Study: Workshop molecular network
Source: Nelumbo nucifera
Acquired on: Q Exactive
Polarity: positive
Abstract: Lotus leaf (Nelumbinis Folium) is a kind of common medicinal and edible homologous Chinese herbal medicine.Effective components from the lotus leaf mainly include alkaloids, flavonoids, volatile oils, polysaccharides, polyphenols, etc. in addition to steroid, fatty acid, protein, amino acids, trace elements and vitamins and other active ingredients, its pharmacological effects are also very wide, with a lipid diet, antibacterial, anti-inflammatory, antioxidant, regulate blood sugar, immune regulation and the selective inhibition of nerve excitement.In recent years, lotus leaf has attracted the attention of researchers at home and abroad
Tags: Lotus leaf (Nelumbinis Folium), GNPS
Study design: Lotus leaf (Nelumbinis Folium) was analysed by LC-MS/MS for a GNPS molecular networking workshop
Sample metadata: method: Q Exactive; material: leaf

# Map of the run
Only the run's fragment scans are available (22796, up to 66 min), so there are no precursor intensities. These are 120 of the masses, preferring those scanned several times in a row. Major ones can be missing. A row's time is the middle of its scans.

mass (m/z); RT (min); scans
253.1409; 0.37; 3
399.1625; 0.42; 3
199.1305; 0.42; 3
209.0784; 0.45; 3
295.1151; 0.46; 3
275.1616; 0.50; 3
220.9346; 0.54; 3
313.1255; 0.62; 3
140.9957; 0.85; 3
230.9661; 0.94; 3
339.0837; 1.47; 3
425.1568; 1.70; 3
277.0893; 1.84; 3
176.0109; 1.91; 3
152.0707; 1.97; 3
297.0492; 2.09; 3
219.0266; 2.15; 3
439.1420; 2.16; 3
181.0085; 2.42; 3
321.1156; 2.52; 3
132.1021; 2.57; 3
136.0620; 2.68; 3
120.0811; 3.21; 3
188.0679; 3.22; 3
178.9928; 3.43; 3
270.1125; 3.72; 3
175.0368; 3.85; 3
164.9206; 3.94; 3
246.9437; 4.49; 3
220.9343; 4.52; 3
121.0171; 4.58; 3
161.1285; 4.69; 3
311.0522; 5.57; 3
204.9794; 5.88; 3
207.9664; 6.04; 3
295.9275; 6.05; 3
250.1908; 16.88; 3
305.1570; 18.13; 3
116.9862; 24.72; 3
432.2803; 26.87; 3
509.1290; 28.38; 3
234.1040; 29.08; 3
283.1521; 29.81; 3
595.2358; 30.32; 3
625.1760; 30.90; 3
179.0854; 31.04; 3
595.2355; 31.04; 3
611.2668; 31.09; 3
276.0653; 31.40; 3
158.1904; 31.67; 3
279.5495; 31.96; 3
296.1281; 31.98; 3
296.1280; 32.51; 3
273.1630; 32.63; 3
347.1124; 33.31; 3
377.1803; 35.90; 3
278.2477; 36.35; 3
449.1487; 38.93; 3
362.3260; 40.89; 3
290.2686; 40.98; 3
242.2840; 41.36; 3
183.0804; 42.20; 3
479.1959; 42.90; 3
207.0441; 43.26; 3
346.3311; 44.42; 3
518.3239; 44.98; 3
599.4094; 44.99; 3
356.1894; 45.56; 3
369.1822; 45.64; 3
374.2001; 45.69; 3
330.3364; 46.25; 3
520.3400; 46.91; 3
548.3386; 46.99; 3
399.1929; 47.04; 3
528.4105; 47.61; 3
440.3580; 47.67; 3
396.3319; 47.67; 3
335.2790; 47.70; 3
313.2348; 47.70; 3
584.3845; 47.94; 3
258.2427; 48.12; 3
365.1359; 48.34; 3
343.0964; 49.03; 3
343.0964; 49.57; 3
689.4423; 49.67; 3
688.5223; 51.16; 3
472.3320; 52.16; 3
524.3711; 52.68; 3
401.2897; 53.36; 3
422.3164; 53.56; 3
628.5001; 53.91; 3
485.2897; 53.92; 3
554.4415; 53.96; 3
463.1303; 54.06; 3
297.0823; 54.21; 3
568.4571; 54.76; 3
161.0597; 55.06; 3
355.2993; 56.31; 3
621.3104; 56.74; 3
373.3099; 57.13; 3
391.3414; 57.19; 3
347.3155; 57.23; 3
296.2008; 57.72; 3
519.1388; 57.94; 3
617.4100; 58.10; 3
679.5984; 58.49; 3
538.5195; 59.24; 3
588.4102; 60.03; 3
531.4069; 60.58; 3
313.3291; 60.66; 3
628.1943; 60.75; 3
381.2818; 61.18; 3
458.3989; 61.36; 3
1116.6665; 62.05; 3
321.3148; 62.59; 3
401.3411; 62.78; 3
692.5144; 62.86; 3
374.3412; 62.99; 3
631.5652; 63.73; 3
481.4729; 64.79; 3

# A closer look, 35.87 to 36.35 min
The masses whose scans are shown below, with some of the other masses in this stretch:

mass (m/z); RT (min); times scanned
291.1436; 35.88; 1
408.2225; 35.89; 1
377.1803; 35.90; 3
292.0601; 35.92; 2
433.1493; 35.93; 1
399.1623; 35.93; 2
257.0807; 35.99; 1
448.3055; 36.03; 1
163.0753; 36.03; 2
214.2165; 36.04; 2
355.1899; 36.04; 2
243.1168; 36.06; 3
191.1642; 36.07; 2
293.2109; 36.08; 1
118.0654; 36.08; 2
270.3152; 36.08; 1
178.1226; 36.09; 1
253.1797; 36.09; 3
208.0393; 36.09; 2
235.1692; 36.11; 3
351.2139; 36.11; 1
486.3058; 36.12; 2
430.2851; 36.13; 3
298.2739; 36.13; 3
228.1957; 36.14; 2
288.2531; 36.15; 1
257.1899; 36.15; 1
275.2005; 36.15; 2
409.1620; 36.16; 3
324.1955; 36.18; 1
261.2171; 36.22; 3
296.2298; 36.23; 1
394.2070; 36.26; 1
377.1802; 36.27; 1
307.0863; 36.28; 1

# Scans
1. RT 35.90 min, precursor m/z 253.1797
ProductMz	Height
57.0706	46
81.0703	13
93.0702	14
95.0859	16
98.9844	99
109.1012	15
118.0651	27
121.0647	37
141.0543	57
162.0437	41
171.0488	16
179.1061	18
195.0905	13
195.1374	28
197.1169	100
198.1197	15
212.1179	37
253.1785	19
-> Likely formula C15H24O3 ([M+H]+, ion C15H25O3+).
Peaks: 253.1785 C15H25O3+ (precursor); 197.1169 C11H17O3+ (loss of C4H8); 195.1374 C12H19O2+ (loss of C3H6O); 179.1061 C11H15O2+ (loss of C4H10O); 141.0543 C7H9O3+; 121.0647 C8H9O+; 109.1012 C8H13+; 95.0859 C7H11+; 93.0702 C7H9+; 81.0703 C6H9+; 57.0706 C4H9+

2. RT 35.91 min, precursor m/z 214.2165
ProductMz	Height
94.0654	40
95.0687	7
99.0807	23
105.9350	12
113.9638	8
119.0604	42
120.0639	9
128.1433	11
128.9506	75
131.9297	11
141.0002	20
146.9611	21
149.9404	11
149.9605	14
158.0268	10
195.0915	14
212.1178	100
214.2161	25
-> Ion formula probably C13H28NO+. Some main peaks are unassigned, so the spectrum may be mixed.

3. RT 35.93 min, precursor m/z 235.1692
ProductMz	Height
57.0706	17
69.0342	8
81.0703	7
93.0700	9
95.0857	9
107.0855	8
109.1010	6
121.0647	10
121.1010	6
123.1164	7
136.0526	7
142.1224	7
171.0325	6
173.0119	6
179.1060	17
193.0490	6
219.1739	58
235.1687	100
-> Likely formula C15H22O2 ([M+H]+, ion C15H23O2+).
Peaks: 235.1687 C15H23O2+ (precursor); 179.1060 C11H15O2+ (loss of C4H8); 136.0526 C8H8O2+•; 123.1164 C9H15+; 121.1010 C9H13+; 121.0647 C8H9O+; 109.1010 C8H13+; 107.0855 C8H11+; 95.0857 C7H11+; 93.0700 C7H9+; 81.0703 C6H9+; 69.0342 C4H5O+; 57.0706 C4H9+
Ranked candidates for C15H22O2 [M+H]+: 3,5-Ditert-butyl-4-hydroxybenzaldehyde, CC(C)(C)c1cc(C=O)cc(C(C)(C)C)c1O, p=0.12; C=C1CCCC(C)(C)C1C=CC(C)=CC(=O)O, p=0.03; other, p=0.85

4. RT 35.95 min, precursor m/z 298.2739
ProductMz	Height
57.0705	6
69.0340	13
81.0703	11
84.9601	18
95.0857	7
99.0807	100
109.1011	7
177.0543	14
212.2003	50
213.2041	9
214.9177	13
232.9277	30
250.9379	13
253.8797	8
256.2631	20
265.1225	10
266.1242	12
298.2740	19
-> Ion formula C18H36NO2+; adduct and structure open.
Peaks: 298.2740 C18H36NO2+ (precursor); 256.2631 C16H34NO+ (loss of C2H2O); 212.2003 C13H26NO+ (loss of C5H10O); 109.1011 C8H13+; 99.0807 C6H11O+; 95.0857 C7H11+; 81.0703 C6H9+; 69.0340 C4H5O+; 57.0705 C4H9+

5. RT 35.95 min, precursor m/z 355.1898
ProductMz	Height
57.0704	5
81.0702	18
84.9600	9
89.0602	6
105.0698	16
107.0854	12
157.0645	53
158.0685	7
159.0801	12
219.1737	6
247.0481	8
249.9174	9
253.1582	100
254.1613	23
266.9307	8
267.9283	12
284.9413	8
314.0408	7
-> Likely formula C22H26O4 ([M+H]+, ion C22H27O4+). Class: Steroids and steroid derivatives.
Peaks: 253.1582 C18H21O+; 219.1737 C15H23O+; 159.0801 C11H11O+; 157.0645 C11H9O+; 107.0854 C8H11+; 105.0698 C8H9+; 81.0702 C6H9+; 57.0704 C4H9+
Ranked candidates for C22H26O4 [M+H]+: CC(=O)Oc1ccc2c(c1)CCC1C2=CCC2(C)C(OC(C)=O)CCC12, p=0.22; other, p=0.78

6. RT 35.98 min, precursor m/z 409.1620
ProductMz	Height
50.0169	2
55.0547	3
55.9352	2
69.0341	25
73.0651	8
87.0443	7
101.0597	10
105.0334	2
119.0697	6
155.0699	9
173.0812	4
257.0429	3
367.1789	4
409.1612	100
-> Likely formula C22H26O6 ([M+Na]+, ion C22H26NaO6+). Another ion of the same compound would help confirm this.
Peaks: 409.1612 C22H26NaO6+ (precursor); 257.0429 C12H10NaO5+; 173.0812 C8H13O4+; 155.0699 C8H11O3+; 119.0697 C5H11O3+; 105.0334 C7H5O+; 101.0597 C5H9O2+; 87.0443 C4H7O2+; 73.0651 C4H9O+; 69.0341 C4H5O+; 55.0547 C4H7+

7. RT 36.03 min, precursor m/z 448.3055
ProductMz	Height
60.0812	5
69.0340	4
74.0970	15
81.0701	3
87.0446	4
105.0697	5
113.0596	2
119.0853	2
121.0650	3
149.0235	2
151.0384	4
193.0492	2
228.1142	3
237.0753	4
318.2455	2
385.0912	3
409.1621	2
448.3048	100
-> Ion formula probably C26H42NO5+.
Peaks: 448.3048 C26H42NO5+ (precursor); 237.0753 C12H13O5+; 228.1142 C15H16O2+•; 193.0492 C10H9O4+; 151.0384 C8H7O3+; 149.0235 C8H5O3+; 121.0650 C8H9O+; 119.0853 C9H11+; 113.0596 C6H9O2+; 105.0697 C8H9+; 87.0446 C4H7O2+; 81.0701 C6H9+; 74.0970 C4H12N+; 69.0340 C4H5O+; 60.0812 C3H10N+

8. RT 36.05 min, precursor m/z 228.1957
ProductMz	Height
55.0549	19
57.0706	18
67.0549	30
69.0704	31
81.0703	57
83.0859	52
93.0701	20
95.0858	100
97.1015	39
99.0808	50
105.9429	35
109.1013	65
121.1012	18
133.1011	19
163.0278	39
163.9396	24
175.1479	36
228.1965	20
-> Likely formula C13H22O2 ([M+NH4]+, ion C13H26NO2+).
Peaks: 228.1965 C13H26NO2+ (precursor); 175.1479 C13H19+ (loss of 2 H2O + NH3); 133.1011 C10H13+; 121.1012 C9H13+; 109.1013 C8H13+; 99.0808 C6H11O+; 97.1015 C7H13+; 95.0858 C7H11+; 93.0701 C7H9+; 83.0859 C6H11+; 81.0703 C6H9+; 69.0704 C5H9+; 67.0549 C5H7+; 57.0706 C4H9+; 55.0549 C4H7+

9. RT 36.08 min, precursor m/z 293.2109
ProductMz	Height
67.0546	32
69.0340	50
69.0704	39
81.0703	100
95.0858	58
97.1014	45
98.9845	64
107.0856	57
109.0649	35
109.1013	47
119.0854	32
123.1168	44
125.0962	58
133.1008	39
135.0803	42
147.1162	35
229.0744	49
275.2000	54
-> Ion formula C18H29O3+; adduct and structure open. Class: Fatty Acyls.
Peaks: 275.2000 C18H27O2+ (loss of H2O); 147.1162 C11H15+; 135.0803 C9H11O+; 133.1008 C10H13+; 125.0962 C8H13O+; 123.1168 C9H15+; 119.0854 C9H11+; 109.1013 C8H13+; 109.0649 C7H9O+; 107.0856 C8H11+; 97.1014 C7H13+; 95.0858 C7H11+; 81.0703 C6H9+; 69.0704 C5H9+; 69.0340 C4H5O+; 67.0546 C5H7+
Ranked candidates: 10-OPDA, CCC=CCC1C=CC(=O)C1CCCCCCCC(=O)O as [M+H]+, p=0.08; 8-(3-hydroxy-5-oxo-2-pent-2-enylcyclopentyl)octanoic acid, CCC=CCC1C(O)CC(=O)C1CCCCCCCC(=O)O as [M+H-H2O]+, p=0.04; other, p=0.88

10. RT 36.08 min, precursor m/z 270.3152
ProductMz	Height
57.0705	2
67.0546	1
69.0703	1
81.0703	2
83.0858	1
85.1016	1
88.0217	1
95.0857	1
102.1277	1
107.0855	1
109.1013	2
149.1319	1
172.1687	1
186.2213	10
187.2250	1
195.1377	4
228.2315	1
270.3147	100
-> Ion formula C18H40N+; adduct and structure open. Class: Organonitrogen compounds.
Peaks: 270.3147 C18H40N+ (precursor); 186.2213 C12H28N+ (loss of C6H12); 102.1277 C6H16N+; 85.1016 C6H13+; 83.0858 C6H11+; 69.0703 C5H9+; 57.0705 C4H9+

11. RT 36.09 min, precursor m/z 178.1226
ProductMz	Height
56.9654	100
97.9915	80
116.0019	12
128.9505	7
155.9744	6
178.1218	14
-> Ion formula probably C11H16NO+. The call may need more than this one scan. Some main peaks are unassigned, so the spectrum may be mixed.

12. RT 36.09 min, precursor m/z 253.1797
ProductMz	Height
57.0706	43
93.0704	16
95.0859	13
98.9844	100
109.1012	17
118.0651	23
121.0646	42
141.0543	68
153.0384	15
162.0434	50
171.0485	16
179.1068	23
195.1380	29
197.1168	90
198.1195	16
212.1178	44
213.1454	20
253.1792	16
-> Likely formula C15H24O3 ([M+H]+, ion C15H25O3+).
Peaks: 253.1792 C15H25O3+ (precursor); 197.1168 C11H17O3+ (loss of C4H8); 195.1380 C12H19O2+ (loss of C3H6O); 179.1068 C11H15O2+ (loss of C4H10O); 141.0543 C7H9O3+; 121.0646 C8H9O+; 109.1012 C8H13+; 95.0859 C7H11+; 93.0704 C7H9+; 57.0706 C4H9+

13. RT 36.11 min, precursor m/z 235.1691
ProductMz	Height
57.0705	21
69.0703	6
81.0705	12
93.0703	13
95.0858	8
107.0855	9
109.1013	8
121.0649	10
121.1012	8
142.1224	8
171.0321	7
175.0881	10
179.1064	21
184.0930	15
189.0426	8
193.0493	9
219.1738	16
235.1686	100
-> Ion formula C15H23O2+; adduct and structure open.
Peaks: 235.1686 C15H23O2+ (precursor); 179.1064 C11H15O2+ (loss of C4H8); 121.1012 C9H13+; 121.0649 C8H9O+; 109.1013 C8H13+; 107.0855 C8H11+; 95.0858 C7H11+; 93.0703 C7H9+; 81.0705 C6H9+; 69.0703 C5H9+; 57.0705 C4H9+

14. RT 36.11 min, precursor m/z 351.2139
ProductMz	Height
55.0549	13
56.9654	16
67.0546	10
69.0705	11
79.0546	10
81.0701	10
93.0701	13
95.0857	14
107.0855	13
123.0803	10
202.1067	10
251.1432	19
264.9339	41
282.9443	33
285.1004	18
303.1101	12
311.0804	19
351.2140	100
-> Ion formula probably C18H32NaO5+. The call may need more than this one scan.

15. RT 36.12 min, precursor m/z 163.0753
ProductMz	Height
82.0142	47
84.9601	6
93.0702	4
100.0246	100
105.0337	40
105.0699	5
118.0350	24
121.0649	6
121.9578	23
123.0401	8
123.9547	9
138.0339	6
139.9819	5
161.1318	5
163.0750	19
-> Ion formula probably C10H11O2+. The call may need more than this one scan. Some main peaks are unassigned, so the spectrum may be mixed.

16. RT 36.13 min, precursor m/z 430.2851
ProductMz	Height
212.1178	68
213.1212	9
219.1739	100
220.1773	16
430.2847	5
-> Ion formula probably C28H36N3O+.
Peaks: 430.2847 C28H36N3O+ (precursor); 219.1739 C15H23O+; 212.1178 C13H14N3+
Ranked candidates for C28H35N3O [M+H]+: CC(C)(C)c1cc(CNC(=Nc2ccccc2)Nc2ccccc2)cc(C(C)(C)C)c1O (in silico), p=0.13; other, p=0.87

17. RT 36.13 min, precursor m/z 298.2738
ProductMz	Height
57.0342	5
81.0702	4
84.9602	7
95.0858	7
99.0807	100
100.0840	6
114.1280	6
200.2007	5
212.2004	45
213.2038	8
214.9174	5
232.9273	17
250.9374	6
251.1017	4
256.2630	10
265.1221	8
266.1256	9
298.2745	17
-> Ion formula C18H36NO2+; adduct and structure open.
Peaks: 298.2745 C18H36NO2+ (precursor); 256.2630 C16H34NO+ (loss of C2H2O); 212.2004 C13H26NO+ (loss of C5H10O); 200.2007 C12H26NO+ (loss of C6H10O); 114.1280 C7H16N+; 99.0807 C6H11O+; 95.0858 C7H11+; 81.0702 C6H9+; 57.0342 C3H5O+

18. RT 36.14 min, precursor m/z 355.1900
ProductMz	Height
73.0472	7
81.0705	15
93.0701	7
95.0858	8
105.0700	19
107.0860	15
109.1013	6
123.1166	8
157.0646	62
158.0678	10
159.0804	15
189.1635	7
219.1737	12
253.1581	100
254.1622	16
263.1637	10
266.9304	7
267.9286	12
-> Likely formula C22H26O4 ([M+H]+, ion C22H27O4+). Class: Steroids and steroid derivatives.
Peaks: 263.1637 C16H23O3+ (loss of C6H4O); 253.1581 C18H21O+; 219.1737 C15H23O+; 189.1635 C14H21+; 159.0804 C11H11O+; 157.0646 C11H9O+; 123.1166 C9H15+; 109.1013 C8H13+; 107.0860 C8H11+; 105.0700 C8H9+; 95.0858 C7H11+; 93.0701 C7H9+; 81.0705 C6H9+
Ranked candidates for C22H26O4 [M+H]+: CC(=O)Oc1ccc2c(c1)CCC1C2=CCC2(C)C(OC(C)=O)CCC12, p=0.21; other, p=0.79

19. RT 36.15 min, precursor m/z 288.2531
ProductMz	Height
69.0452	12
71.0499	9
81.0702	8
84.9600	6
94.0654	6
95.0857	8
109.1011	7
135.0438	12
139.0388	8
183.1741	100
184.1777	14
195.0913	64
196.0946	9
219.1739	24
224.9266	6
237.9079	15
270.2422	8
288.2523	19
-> Ion formula C16H34NO3+; adduct and structure open.

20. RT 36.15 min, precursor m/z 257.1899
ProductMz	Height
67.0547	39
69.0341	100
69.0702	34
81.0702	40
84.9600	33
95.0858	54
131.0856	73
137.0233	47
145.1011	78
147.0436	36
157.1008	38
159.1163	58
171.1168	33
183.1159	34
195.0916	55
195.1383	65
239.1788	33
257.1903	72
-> Likely formula C18H24O ([M+H]+, ion C18H25O+).
Peaks: 257.1903 C18H25O+ (precursor); 239.1788 C18H23+ (loss of H2O); 171.1168 C13H15+ (loss of C5H10O); 159.1163 C12H15+ (loss of C6H10O); 157.1008 C12H13+; 145.1011 C11H13+; 131.0856 C10H11+; 95.0858 C7H11+; 81.0702 C6H9+; 69.0702 C5H9+; 69.0341 C4H5O+; 67.0547 C5H7+
Ranked candidates for C18H24O [M+H]+: Cc1ccc2c(c1)C1(C)CCCC(C)(C=O)C1CC2, p=0.12; Cc1ccc2c(c1)CCC1C(C)(C=O)CCCC21C (in silico), p=0.08; other, p=0.80

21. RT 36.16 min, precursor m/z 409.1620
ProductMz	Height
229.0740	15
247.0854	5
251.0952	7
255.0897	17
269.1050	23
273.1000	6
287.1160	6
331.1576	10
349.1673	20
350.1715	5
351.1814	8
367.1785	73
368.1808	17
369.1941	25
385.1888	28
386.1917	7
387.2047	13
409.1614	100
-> Ion formula C22H26NaO6+; adduct and structure open. Another ion of the same compound would help confirm this. Some main peaks are unassigned, so the spectrum may be mixed.

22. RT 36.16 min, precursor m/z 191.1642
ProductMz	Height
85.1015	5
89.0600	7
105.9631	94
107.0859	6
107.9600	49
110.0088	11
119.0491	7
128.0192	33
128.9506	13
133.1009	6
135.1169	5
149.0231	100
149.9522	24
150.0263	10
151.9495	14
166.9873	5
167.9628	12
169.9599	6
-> Ion formula probably C10H23O3+. The call may need more than this one scan. Some main peaks are unassigned, so the spectrum may be mixed.

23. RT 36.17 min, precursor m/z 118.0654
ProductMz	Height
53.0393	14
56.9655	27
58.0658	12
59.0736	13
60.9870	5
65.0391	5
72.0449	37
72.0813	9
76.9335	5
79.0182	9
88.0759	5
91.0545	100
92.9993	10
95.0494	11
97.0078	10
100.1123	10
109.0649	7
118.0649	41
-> Ion formula C8H8N+; adduct and structure open.

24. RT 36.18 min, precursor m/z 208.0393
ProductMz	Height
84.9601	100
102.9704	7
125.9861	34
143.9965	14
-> Likely calcium adduct ion: CaC7H10N3O2+.

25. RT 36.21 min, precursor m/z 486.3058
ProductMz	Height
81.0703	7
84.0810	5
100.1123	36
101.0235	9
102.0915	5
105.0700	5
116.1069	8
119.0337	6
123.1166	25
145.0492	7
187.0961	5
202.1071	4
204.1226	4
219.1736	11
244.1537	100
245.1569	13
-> Ion formula probably C25H44NO8+.
Peaks: 244.1537 C12H22NO4+; 219.1736 C15H23O+; 204.1226 C9H18NO4+; 202.1071 C9H16NO4+; 187.0961 C9H15O4+; 145.0492 C6H9O4+; 123.1166 C9H15+; 119.0337 C4H7O4+; 116.1069 C6H14NO+; 105.0700 C8H9+; 102.0915 C5H12NO+; 101.0235 C4H5O3+; 100.1123 C6H14N+; 84.0810 C5H10N+; 81.0703 C6H9+
Ranked candidates for C25H43NO8 [M+H]+: CC(C)OC(=O)CCC(=O)OCCN1C(C)(C)CC(OC(=O)CCC(=O)OC(C)C)CC1(C)C (in silico), p=0.11; other, p=0.89

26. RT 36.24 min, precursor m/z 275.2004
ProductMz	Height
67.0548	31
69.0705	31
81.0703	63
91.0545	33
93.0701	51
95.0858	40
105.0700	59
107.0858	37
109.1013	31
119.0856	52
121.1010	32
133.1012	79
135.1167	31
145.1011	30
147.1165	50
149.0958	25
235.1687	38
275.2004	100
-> Ion formula C18H27O2+; adduct and structure open. Class: Fatty Acyls.
Peaks: 275.2004 C18H27O2+ (precursor); 235.1687 C15H23O2+ (loss of C3H4); 149.0958 C10H13O+; 147.1165 C11H15+; 145.1011 C11H13+; 135.1167 C10H15+; 133.1012 C10H13+; 121.1010 C9H13+; 119.0856 C9H11+; 109.1013 C8H13+; 107.0858 C8H11+; 105.0700 C8H9+; 95.0858 C7H11+; 93.0701 C7H9+; 91.0545 C7H7+; 81.0703 C6H9+; 69.0705 C5H9+; 67.0548 C5H7+

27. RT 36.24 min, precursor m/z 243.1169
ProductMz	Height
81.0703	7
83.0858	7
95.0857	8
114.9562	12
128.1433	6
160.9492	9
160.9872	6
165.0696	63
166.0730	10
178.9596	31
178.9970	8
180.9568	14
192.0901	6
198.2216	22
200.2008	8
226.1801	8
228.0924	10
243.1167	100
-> Ion formula probably C19H15+.

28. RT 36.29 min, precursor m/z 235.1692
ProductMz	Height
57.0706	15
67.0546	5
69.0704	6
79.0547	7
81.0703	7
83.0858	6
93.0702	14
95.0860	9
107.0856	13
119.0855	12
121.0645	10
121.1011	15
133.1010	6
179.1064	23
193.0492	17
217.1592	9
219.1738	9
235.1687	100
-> Likely formula C15H22O2 ([M+H]+, ion C15H23O2+).
Peaks: 235.1687 C15H23O2+ (precursor); 217.1592 C15H21O+ (loss of H2O); 179.1064 C11H15O2+ (loss of C4H8); 133.1010 C10H13+; 121.1011 C9H13+; 121.0645 C8H9O+; 119.0855 C9H11+; 107.0856 C8H11+; 95.0860 C7H11+; 93.0702 C7H9+; 83.0858 C6H11+; 81.0703 C6H9+; 79.0547 C6H7+; 69.0704 C5H9+; 67.0546 C5H7+; 57.0706 C4H9+
Ranked candidates for C15H22O2 [M+H]+: 3,5-Ditert-butyl-4-hydroxybenzaldehyde, CC(C)(C)c1cc(C=O)cc(C(C)(C)C)c1O, p=0.12; other, p=0.88

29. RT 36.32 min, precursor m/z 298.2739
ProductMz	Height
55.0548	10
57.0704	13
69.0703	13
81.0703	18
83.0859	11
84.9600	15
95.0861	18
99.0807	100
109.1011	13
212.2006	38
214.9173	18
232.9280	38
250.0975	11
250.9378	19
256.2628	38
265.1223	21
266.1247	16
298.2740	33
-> Ion formula C18H36NO2+; adduct and structure open.
Peaks: 298.2740 C18H36NO2+ (precursor); 212.2006 C13H26NO+ (loss of C5H10O); 109.1011 C8H13+; 99.0807 C6H11O+; 95.0861 C7H11+; 83.0859 C6H11+; 81.0703 C6H9+; 69.0703 C5H9+; 57.0704 C4H9+; 55.0548 C4H7+

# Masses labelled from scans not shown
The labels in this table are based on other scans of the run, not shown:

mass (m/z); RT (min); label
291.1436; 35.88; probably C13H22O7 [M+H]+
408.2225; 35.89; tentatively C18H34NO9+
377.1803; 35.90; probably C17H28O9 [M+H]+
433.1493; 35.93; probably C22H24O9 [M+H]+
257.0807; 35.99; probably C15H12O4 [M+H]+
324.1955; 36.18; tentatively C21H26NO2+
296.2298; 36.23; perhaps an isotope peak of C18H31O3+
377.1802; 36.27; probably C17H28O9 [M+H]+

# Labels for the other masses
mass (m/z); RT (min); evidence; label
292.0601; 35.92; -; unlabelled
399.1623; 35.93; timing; probably [M+Na]+ of the molecule that gives 377.1803 (C17H28O9)
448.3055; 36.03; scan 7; tentatively C26H42NO5+
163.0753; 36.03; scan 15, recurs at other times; tentatively C10H11O2+ (the spectrum may be mixed) (perhaps background, or a peak's tail)
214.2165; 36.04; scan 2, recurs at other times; tentatively C13H28NO+ (the spectrum may be mixed) (perhaps background, or a peak's tail)
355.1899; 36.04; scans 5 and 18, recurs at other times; probably C22H26O4 [M+H]+ (perhaps background, or a peak's tail)
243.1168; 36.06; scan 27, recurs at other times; tentatively C19H15+ (perhaps background, or a peak's tail)
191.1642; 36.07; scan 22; tentatively C10H23O3+ (the spectrum may be mixed)
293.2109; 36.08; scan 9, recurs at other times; C18H29O3+ (perhaps background, or a peak's tail)
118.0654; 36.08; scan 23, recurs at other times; probably C8H8N+ (perhaps background, or a peak's tail)
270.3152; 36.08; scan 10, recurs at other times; C18H40N+ (perhaps background, or a peak's tail)
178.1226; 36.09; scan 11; tentatively C11H16NO+ (the spectrum may be mixed)
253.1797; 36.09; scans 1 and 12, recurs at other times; probably C15H24O3 [M+H]+ (perhaps background, or a peak's tail)
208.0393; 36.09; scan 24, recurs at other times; probably a calcium adduct ion (perhaps background, or a peak's tail)
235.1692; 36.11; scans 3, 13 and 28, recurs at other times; probably C15H22O2 [M+H]+ (perhaps background, or a peak's tail)
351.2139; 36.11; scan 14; tentatively C18H32NaO5+
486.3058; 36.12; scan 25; tentatively C25H44NO8+
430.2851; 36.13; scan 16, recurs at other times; tentatively C28H36N3O+ (perhaps background, or a peak's tail)
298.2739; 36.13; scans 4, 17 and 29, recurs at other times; C18H36NO2+ (perhaps background, or a peak's tail)
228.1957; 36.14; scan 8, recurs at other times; probably C13H22O2 [M+NH4]+ (perhaps background, or a peak's tail)
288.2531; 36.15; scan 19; probably C16H34NO3+
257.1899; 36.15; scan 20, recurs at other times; probably C18H24O [M+H]+ (perhaps background, or a peak's tail)
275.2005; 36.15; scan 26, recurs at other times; C18H27O2+ (perhaps background, or a peak's tail)
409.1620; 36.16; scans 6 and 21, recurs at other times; probably C22H26O6 [M+Na]+ (perhaps background, or a peak's tail)
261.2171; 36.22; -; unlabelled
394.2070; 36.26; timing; probably [M+NH4]+ of the molecule that gives 377.1802 (C17H28O9)
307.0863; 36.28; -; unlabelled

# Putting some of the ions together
- At 35.90 min, 2 masses probably come from one molecule, C17H28O9: 377.1803 [M+H]+ and 399.1623 [M+Na]+.
- At 36.27 min, 2 masses probably come from one molecule, C17H28O9: 377.1802 [M+H]+ and 394.2070 [M+NH4]+.